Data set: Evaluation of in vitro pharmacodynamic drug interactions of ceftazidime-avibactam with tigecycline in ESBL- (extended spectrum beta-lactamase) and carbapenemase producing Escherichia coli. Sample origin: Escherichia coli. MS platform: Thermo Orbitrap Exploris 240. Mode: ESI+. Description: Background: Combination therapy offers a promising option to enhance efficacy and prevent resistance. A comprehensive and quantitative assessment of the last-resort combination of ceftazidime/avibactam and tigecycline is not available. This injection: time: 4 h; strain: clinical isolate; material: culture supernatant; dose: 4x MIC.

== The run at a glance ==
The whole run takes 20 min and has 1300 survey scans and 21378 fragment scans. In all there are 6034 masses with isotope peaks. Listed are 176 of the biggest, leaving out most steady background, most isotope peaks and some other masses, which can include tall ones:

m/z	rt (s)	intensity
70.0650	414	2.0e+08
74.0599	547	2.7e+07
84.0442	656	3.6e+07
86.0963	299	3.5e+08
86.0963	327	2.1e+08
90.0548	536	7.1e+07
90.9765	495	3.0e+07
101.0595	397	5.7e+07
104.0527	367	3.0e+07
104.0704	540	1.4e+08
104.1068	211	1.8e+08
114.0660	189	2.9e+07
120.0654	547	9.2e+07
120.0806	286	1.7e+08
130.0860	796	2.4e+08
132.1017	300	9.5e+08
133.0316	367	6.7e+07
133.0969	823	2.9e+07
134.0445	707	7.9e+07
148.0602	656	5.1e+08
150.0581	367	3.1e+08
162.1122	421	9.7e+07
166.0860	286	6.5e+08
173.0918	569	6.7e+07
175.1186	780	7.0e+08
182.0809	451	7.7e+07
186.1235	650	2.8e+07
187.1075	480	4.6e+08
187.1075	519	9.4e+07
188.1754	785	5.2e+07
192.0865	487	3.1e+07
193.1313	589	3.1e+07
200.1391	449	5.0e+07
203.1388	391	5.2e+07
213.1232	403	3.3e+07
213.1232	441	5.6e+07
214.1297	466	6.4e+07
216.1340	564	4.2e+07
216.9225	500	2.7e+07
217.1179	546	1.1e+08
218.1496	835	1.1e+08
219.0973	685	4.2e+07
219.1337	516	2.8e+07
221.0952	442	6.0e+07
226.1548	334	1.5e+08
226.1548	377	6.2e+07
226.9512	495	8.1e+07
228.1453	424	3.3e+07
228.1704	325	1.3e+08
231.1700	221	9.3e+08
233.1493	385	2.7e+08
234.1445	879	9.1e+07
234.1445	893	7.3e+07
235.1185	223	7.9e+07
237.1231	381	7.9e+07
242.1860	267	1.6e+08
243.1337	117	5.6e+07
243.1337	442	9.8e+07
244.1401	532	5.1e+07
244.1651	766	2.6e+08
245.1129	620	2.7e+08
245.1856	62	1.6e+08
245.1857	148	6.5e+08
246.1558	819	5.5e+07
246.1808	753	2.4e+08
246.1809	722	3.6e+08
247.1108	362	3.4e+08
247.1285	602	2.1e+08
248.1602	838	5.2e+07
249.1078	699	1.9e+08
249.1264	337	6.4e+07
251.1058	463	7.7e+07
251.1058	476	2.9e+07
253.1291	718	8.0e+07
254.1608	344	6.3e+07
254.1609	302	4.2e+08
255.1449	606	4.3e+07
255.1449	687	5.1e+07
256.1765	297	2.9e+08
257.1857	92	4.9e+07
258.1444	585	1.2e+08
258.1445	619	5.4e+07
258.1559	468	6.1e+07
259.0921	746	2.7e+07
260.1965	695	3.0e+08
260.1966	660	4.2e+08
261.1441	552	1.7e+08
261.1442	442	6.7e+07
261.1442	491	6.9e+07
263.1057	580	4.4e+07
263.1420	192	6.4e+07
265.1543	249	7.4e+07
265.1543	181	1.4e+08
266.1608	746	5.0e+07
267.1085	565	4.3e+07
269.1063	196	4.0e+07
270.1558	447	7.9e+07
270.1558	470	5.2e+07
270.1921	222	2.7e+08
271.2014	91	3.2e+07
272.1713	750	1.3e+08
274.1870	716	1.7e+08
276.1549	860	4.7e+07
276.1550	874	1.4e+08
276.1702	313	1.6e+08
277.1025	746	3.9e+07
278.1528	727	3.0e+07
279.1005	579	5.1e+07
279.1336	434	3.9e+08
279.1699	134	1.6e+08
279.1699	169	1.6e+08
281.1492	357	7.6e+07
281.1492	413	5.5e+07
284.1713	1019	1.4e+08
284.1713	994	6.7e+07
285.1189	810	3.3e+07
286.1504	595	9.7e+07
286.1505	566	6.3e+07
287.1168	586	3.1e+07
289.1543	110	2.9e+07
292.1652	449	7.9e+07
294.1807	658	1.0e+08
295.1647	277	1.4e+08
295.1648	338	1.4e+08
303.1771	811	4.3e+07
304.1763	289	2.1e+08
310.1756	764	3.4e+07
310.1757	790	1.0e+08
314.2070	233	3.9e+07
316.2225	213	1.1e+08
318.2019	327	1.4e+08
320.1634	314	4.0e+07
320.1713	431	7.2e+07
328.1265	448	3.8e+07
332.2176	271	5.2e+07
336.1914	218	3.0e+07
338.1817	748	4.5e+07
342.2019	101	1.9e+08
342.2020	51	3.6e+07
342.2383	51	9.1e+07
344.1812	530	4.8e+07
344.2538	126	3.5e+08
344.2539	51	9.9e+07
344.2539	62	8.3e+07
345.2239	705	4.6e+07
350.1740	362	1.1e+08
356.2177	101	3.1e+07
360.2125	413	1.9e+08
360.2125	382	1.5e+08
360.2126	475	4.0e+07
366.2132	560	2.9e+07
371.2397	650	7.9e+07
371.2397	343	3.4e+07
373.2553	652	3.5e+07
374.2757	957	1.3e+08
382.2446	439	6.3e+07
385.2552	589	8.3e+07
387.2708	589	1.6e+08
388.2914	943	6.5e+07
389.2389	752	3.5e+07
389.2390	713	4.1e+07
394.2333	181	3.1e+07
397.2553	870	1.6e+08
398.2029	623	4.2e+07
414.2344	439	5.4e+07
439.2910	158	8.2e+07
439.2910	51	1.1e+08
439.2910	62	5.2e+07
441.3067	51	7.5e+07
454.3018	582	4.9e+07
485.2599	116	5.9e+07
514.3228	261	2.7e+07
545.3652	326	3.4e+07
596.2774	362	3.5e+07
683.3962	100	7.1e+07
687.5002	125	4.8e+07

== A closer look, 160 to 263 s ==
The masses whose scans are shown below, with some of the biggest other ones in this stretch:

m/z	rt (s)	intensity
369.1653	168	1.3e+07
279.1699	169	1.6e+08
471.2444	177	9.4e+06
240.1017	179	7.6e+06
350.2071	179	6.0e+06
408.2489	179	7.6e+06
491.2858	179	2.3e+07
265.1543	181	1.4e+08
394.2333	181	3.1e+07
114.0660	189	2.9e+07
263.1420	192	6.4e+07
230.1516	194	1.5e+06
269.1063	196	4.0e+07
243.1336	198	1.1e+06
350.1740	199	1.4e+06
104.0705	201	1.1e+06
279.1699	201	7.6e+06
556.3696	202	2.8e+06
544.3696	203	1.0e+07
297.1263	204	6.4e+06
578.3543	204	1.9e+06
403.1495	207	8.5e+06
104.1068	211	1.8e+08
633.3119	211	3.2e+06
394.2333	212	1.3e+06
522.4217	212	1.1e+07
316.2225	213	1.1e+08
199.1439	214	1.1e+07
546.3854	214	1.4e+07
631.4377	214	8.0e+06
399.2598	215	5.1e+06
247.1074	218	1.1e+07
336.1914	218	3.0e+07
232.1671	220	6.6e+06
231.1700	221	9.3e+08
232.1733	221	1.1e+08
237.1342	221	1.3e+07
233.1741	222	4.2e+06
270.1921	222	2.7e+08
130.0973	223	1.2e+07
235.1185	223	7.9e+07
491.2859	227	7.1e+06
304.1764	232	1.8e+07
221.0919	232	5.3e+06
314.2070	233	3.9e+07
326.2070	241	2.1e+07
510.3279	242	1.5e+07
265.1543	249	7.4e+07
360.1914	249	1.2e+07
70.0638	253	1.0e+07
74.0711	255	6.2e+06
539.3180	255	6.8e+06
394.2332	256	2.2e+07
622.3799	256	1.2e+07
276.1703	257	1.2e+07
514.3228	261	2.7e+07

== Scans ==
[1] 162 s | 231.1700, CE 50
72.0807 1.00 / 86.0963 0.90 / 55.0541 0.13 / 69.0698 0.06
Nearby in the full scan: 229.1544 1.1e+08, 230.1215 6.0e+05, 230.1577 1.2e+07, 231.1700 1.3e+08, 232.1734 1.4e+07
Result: Level 2: ValylIsoleucine | C11H22N2O3 | [M+H]+ | C(=O)(NC(C(=O)O)C(C)CC)C(N)C(C)C The isomer Leucylvaline (CC(C)CC(N)C(=O)NC(C(=O)O)C(C)C) fits about as well.
Annotated peaks: 55.0541: C4H7+; 72.0807: C4H10N+; 86.0963: C5H12N+

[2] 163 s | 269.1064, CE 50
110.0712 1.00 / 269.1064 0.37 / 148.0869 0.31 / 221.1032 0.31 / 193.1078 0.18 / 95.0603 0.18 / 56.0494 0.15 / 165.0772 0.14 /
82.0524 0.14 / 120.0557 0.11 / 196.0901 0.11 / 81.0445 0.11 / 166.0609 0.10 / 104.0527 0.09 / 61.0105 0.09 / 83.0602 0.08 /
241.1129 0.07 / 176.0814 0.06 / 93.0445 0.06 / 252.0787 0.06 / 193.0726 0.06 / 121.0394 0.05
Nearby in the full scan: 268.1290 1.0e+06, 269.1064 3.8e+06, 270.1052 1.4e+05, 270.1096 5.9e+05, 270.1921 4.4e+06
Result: Ion C11H17N4O2S+, likely [M+H]+ of C11H16N4O2S; structure open. Estimated probability 0.97. Likely class: Carboxylic acids and derivatives.
Annotated peaks: 56.0494: C3H6N+; 61.0105: C2H5S+; 81.0445: C4H5N2+; 83.0602: C4H7N2+; 93.0445: C5H5N2+; 95.0603: C5H7N2+; 104.0527: C4H10NS+; 110.0712: C5H8N3+; 120.0557: C6H6N3+; 121.0394: C6H5N2O+; 148.0869: C8H10N3+; 165.0772: C7H9N4O+; 166.0609: C7H8N3O2+; 176.0814: C9H10N3O+ (loss of C2H7NOS); 193.0726: C8H9N4O2+ (loss of C3H8S); 193.1078: C9H13N4O+ (loss of C2H4OS); 196.0901: C9H14N3S+ (loss of C2H3NO2); 221.1032: C10H13N4O2+ (loss of CH4S); 269.1064: C11H17N4O2S+ precursor
Candidates for C11H16N4O2S [M+H]+, with the chance of each: CSCCC1NC(=O)C(Cc2cnc[nH]2)NC1=O (in silico): 17%; something else: 83%

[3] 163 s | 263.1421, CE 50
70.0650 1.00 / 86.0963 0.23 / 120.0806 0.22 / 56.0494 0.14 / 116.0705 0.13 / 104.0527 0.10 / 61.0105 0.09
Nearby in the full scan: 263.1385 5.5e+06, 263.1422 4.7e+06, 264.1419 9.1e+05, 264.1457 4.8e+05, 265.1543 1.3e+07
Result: Ion C11H23N2O3S+, likely [M+H]+ of C11H22N2O3S; structure open. Estimated probability 0.99. Likely class: Carboxylic acids and derivatives.
Annotated peaks: 56.0494: C3H6N+; 61.0105: C2H5S+; 70.0650: C4H8N+; 86.0963: C5H12N+; 104.0527: C4H10NS+; 116.0705: C5H10NO2+; 120.0806: C8H10N+
Candidates for C11H22N2O3S [M+H]+, with the chance of each: methionylisoleucine, CCC(C)C(NC(=O)C(N)CCSC)C(=O)O: 42%; something else: 58%

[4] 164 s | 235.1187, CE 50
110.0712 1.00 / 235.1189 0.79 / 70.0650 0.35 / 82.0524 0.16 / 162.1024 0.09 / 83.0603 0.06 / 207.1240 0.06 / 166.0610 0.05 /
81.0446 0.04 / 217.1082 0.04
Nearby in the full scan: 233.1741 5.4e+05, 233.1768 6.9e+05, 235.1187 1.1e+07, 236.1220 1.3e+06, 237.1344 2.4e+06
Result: [M+H]+, C11H14N4O2, O=C1NC(Cc2cnc[nH]2)C(=O)N2CCCC12, Cyclo(his-pro) [level 2]. Class: Organic acids and derivatives / Carboxylic acids and derivatives.
Annotated peaks: 70.0650: C4H8N+; 81.0446: C4H5N2+; 83.0603: C4H7N2+; 110.0712: C5H8N3+; 162.1024: C9H12N3+ (loss of C2H3NO2); 166.0610: C7H8N3O2+ (loss of C4H7N); 207.1240: C10H15N4O+ (loss of CO); 217.1082: C11H13N4O+ (loss of H2O); 235.1189: C11H15N4O2+ precursor

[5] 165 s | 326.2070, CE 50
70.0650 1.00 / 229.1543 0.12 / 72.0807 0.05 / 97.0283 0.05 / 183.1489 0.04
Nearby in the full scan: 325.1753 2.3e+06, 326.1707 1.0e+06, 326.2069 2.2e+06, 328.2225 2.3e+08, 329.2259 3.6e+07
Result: The ion is C16H28N3O4+. Estimated probability 1.00.
Annotated peaks: 70.0650: C4H8N+; 72.0807: C4H10N+; 97.0283: C5H5O2+; 183.1489: C10H19N2O+; 229.1543: C11H21N2O3+ (loss of C5H7NO)

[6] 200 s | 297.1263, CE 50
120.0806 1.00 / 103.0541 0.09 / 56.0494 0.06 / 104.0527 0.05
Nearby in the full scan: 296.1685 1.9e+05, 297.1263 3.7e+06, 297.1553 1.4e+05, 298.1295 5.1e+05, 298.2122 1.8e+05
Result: [M+H]+ of C14H20N2O3S; probably H-Phe-Met-OH, CSCCC(NC(=O)C(N)Cc1ccccc1)C(=O)O or a near isomer. Estimated probability 0.84. Likely class: Carboxylic acids and derivatives.
Annotated peaks: 56.0494: C3H6N+; 103.0541: C8H7+; 104.0527: C4H10NS+; 120.0806: C8H10N+

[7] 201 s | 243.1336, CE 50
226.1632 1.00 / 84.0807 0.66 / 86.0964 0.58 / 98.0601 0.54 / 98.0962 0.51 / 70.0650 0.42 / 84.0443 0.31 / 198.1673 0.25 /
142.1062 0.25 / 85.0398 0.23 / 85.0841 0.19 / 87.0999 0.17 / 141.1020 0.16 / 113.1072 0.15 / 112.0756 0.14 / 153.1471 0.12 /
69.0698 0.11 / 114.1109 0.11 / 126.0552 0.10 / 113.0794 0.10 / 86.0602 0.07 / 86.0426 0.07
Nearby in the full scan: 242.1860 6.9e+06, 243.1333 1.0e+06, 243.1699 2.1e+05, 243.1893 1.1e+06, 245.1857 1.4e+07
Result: Ion C11H19N2O4+, likely [M+H]+ of C11H18N2O4; structure open. Estimated probability 0.75. Likely class: Carboxylic acids and derivatives. The spectrum may be mixed.
Annotated peaks: 69.0698: C5H9+; 70.0650: C4H8N+; 84.0443: C4H6NO+; 84.0807: C5H10N+; 85.0398: C3H5N2O+; 86.0602: C4H8NO+; 86.0964: C5H12N+; 98.0601: C5H8NO+; 98.0962: C6H12N+; 112.0756: C6H10NO+; 113.1072: C6H13N2+; 126.0552: C6H8NO2+; 141.1020: C7H13N2O+

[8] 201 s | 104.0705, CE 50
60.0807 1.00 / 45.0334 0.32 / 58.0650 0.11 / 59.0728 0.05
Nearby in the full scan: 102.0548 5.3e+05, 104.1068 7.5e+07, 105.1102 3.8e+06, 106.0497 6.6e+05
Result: Ion C4H10NO2+, likely [M+H]+ of C4H9NO2; structure open. Estimated probability 0.72. The spectrum may be mixed.
Annotated peaks: 45.0334: C2H5O+ (loss of C2H5NO); 58.0650: C3H8N+ (loss of CH2O2); 60.0807: C3H10N+ (loss of CO2)

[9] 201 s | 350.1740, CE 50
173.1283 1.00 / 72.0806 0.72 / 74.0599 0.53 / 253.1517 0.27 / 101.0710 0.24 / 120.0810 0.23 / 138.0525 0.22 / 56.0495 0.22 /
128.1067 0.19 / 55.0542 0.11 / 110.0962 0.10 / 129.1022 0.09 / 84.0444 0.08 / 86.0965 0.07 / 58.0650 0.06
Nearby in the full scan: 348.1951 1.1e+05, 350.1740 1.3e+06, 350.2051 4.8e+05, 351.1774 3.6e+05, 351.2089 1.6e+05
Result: Tentatively Thr-Val-Met, CSCCC(NC(=O)C(NC(=O)C(N)C(C)O)C(C)C)C(=O)O or a related isomer (C14H27N3O5S, [M+H]+). Estimated probability 0.66. Likely class: Carboxylic acids and derivatives.
Annotated peaks: 55.0542: C4H7+; 56.0495: C3H6N+; 58.0650: C3H8N+; 72.0806: C4H10N+; 74.0599: C3H8NO+; 84.0444: C4H6NO+; 86.0965: C5H12N+; 101.0710: C4H9N2O+; 110.0962: C7H12N+; 120.0810: C8H10N+; 128.1067: C7H14NO+; 129.1022: C6H13N2O+; 173.1283: C8H17N2O2+

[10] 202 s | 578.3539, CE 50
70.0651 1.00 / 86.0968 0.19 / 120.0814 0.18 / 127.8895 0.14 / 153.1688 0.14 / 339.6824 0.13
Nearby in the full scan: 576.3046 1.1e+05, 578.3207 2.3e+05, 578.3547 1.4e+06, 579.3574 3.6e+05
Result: Best ion formula, uncertain: C27H49N5NaO7+. This ion alone may not settle the call. Estimated probability 0.53.
Annotated peaks: 70.0651: C4H8N+; 86.0968: C5H12N+; 120.0814: C8H10N+

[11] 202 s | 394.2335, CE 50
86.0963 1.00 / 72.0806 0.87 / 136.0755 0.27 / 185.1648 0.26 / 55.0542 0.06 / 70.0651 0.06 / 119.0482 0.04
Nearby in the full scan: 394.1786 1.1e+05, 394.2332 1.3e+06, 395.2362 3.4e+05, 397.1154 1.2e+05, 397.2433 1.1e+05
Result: Tentatively Leu-Val-Tyr, CC(C)CC(N)C(=O)NC(C(=O)NC(Cc1ccc(O)cc1)C(=O)O)C(C)C or a related isomer (C20H31N3O5, [M+H]+). Estimated probability 0.52. Likely class: Polypeptides.
Annotated peaks: 55.0542: C4H7+; 70.0651: C4H8N+; 72.0806: C4H10N+; 86.0963: C5H12N+; 119.0482: C8H7O+; 136.0755: C8H10NO+; 185.1648: C10H21N2O+
Candidates for C20H31N3O5 [M+H]+, with the chance of each: Leu-Val-Tyr, CC(C)CC(N)C(=O)NC(C(=O)NC(Cc1ccc(O)cc1)C(=O)O)C(C)C: 41%; Ile-Val-Tyr, CCC(C)C(N)C(=O)NC(C(=O)NC(Cc1ccc(O)cc1)C(=O)O)C(C)C: 12%; something else: 47%

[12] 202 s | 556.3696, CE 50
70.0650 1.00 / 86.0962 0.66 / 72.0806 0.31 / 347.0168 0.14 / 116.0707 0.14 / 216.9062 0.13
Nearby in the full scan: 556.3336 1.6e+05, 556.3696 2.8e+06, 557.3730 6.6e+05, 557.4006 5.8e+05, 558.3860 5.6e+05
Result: Best ion formula, uncertain: C27H50N5O7+. Estimated probability 0.57.
Annotated peaks: 70.0650: C4H8N+; 72.0806: C4H10N+; 86.0962: C5H12N+; 116.0707: C5H10NO2+

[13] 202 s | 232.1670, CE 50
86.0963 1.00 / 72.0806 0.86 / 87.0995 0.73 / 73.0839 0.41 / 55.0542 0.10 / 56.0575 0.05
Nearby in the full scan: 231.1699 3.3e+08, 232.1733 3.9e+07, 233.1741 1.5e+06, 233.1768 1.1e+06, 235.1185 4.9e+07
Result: By mass alone: 86.0963 C5H12N+, 72.0806 C4H10N+, 55.0542 C4H7+. No formula scored well. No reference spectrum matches. The spectrum may be mixed.

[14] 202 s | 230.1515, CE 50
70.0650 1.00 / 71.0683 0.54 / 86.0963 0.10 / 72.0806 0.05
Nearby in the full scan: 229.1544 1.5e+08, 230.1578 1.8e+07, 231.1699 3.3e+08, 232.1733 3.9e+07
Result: By mass alone: 86.0963 C5H12N+, 70.0650 C4H8N+. No formula scored well. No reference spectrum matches. The spectrum may be mixed.

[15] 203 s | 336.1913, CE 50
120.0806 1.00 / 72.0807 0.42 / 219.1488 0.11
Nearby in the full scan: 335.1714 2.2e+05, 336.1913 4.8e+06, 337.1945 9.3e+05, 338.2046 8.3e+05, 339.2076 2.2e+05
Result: Ion C17H26N3O4+, likely [M+H]+ of C17H25N3O4; structure open. Estimated probability 1.00.
Annotated peaks: 72.0807: C4H10N+; 120.0806: C8H10N+; 219.1488: C13H19N2O+

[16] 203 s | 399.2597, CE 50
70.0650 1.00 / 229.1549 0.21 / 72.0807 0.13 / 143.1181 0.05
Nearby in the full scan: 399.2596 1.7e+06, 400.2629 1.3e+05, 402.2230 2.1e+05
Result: Tentatively CCC(C)C(NC(=O)C1CCCN1C(=O)C(NC(=O)C(C)N)C(C)C)C(=O)O or a related isomer (C19H34N4O5, [M+H]+). Estimated probability 0.52.
Annotated peaks: 70.0650: C4H8N+; 72.0807: C4H10N+; 143.1181: C7H15N2O+; 229.1549: C11H21N2O3+
Candidates for C19H34N4O5 [M+H]+, with the chance of each: CCC(C)C(NC(=O)C1CCCN1C(=O)C(NC(=O)C(C)N)C(C)C)C(=O)O: 30%; CC(C)CC(NC(=O)C1CCCN1C(=O)C(NC(=O)C(C)N)C(C)C)C(=O)O (in silico): 3%; something else: 67%

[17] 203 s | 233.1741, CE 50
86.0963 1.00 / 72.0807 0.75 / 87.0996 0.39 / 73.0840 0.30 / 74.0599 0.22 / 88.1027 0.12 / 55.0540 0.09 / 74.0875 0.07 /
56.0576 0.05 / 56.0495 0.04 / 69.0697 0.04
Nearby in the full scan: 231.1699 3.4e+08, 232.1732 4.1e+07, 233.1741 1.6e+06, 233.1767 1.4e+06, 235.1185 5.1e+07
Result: By mass alone: 86.0963 C5H12N+, 72.0807 C4H10N+, 55.0540 C4H7+. No formula scored well. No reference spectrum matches. The spectrum may be mixed.

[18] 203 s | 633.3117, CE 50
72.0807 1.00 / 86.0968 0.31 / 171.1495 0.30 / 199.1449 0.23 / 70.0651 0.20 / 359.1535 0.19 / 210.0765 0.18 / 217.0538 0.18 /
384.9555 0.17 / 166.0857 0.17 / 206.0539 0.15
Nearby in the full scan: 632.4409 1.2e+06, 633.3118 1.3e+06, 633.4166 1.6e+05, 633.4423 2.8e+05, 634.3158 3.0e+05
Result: By mass alone: 171.1495 C9H19N2O+, 86.0968 C5H12N+, 72.0807 C4H10N+, 70.0651 C4H8N+. No formula scored well. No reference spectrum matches.

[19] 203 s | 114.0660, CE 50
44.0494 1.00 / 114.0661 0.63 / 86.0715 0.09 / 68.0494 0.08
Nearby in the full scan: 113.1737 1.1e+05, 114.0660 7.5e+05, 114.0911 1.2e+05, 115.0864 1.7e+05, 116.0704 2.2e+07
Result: Likely Creatinine, CN1CC(=O)NC1=N (C4H7N3O, [M+H]+). Estimated probability 0.85.
Annotated peaks: 44.0494: C2H6N+ (loss of C2H2N2O); 86.0715: C3H8N3+ (loss of CO); 114.0661: C4H8N3O+ precursor
Candidates for C4H7N3O [M+H]+, with the chance of each: Creatinine, CN1CC(=O)NC1=N: 85%; something else: 15%

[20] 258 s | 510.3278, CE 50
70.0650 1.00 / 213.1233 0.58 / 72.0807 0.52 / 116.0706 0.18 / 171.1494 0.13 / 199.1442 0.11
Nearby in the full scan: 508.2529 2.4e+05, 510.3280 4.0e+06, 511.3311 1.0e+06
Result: Tentatively CC(C)C(N)C(=O)NC(C(=O)NC(C(=O)N1CCCC1C(=O)N1CCCC1C(=O)O)C(C)C)C(C)C or a related isomer (C25H43N5O6, [M+H]+). Estimated probability 0.53.
Annotated peaks: 70.0650: C4H8N+; 72.0807: C4H10N+; 116.0706: C5H10NO2+; 171.1494: C9H19N2O+; 199.1442: C10H19N2O2+; 213.1233: C10H17N2O3+
Candidates for C25H43N5O6 [M+H]+, with the chance of each: CC(C)C(N)C(=O)NC(C(=O)NC(C(=O)N1CCCC1C(=O)N1CCCC1C(=O)O)C(C)C)C(C)C: 47%; something else: 53%

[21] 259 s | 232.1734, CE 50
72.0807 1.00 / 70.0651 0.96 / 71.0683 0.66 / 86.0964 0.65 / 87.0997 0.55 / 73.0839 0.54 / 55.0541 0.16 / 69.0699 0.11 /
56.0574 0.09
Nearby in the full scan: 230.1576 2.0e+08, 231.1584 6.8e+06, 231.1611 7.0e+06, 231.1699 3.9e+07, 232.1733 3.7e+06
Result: Ion C11H23N2O3+, likely [M+H]+ of C11H22N2O3; structure open. Estimated probability 0.88. Likely class: Carboxylic acids and derivatives. What was isolated is the M+1 isotope of that ion.

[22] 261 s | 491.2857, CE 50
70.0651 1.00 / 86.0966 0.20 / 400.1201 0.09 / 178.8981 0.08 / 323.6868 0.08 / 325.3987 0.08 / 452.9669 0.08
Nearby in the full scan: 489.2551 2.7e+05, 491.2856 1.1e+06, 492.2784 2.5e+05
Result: Ion C25H39N4O6+, likely [M+H]+ of C25H38N4O6; structure open. This scan alone may not settle the call. Estimated probability 0.93.
Annotated peaks: 70.0651: C4H8N+; 86.0966: C5H12N+
Candidates for C25H38N4O6 [M+H]+, with the chance of each: CC(C)CC(NC(=O)C(N)C(C)C)C(=O)N1CCCC1C(=O)NC(Cc1ccc(O)cc1)C(=O)O (in silico): 7%; CCC(C)C(NC(=O)C(N)C(C)C)C(=O)N1CCCC1C(=O)NC(Cc1ccc(O)cc1)C(=O)O (in silico): 4%; something else: 89%

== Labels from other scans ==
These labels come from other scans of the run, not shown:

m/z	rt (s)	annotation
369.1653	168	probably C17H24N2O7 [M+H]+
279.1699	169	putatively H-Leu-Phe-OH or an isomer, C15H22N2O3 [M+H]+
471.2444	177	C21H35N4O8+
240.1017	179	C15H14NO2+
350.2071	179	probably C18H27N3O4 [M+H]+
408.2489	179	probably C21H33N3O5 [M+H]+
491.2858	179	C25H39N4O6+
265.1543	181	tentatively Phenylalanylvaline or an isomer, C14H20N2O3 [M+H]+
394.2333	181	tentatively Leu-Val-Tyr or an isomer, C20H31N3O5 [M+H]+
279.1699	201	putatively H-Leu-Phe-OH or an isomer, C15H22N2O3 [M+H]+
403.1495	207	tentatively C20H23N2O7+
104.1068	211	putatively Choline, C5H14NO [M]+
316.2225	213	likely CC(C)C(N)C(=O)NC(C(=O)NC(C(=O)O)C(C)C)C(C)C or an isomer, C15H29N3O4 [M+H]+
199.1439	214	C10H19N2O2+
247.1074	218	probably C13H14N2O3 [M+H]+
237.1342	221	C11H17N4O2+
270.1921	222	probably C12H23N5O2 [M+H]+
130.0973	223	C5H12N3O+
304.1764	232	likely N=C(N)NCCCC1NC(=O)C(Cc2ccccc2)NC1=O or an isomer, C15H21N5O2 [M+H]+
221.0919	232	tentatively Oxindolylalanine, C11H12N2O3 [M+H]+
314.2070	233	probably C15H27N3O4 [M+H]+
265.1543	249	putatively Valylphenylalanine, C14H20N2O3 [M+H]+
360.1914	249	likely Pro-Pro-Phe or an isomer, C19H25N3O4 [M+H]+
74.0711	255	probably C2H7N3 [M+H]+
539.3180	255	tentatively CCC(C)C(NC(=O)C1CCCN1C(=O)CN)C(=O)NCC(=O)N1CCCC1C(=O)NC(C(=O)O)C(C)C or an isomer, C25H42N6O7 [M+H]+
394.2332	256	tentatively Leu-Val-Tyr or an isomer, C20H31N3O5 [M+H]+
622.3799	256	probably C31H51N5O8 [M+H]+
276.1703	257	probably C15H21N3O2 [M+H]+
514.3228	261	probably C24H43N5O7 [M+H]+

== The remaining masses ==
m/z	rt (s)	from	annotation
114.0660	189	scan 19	likely Creatinine, C4H7N3O [M+H]+
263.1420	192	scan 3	probably C11H22N2O3S [M+H]+
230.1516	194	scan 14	unknown
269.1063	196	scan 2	probably C11H16N4O2S [M+H]+
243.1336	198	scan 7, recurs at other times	probably C11H18N2O4 [M+H]+ (the spectrum may be mixed) (perhaps background, or a peak's tail)
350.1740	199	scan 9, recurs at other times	tentatively Thr-Val-Met or an isomer, C14H27N3O5S [M+H]+ (perhaps background, or a peak's tail)
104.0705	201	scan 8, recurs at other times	probably C4H9NO2 [M+H]+ (the spectrum may be mixed) (perhaps background, or a peak's tail)
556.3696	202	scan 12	tentatively C27H50N5O7+
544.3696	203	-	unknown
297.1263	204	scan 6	likely H-Phe-Met-OH or an isomer, C14H20N2O3S [M+H]+
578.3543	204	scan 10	tentatively C27H49N5NaO7+
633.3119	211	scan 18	unknown
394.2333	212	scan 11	tentatively Leu-Val-Tyr or an isomer, C20H31N3O5 [M+H]+
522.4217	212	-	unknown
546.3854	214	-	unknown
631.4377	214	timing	probably [2M+H]+ of the molecule that gives 316.2225 (likely CC(C)C(N)C(=O)NC(C(=O)NC(C(=O)O)C(C)C)C(C)C or an isomer)
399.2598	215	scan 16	tentatively CCC(C)C(NC(=O)C1CCCN1C(=O)C(NC(=O)C(C)N)C(C)C)C(=O)O or an isomer, C19H34N4O5 [M+H]+
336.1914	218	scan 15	probably C17H25N3O4 [M+H]+
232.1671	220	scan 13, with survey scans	probably an isotope peak of 231.1700
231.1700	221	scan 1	putatively ValylIsoleucine or an isomer, C11H22N2O3 [M+H]+
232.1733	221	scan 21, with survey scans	probably an isotope peak of 231.1700
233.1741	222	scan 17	unknown
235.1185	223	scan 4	putatively Cyclo(his-pro), C11H14N4O2 [M+H]+
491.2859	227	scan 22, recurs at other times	probably C25H38N4O6 [M+H]+ (perhaps background, or a peak's tail)
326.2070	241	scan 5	C16H28N3O4+
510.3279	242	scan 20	tentatively CC(C)C(N)C(=O)NC(C(=O)NC(C(=O)N1CCCC1C(=O)N1CCCC1C(=O)O)C(C)C)C(C)C or an isomer, C25H43N5O6 [M+H]+
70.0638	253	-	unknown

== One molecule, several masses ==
- At 213 s, 2 masses probably come from one molecule, likely CC(C)C(N)C(=O)NC(C(=O)NC(C(=O)O)C(C)C)C(C)C or an isomer (C15H29N3O4): 316.2225 [M+H]+ and 631.4377 [2M+H]+.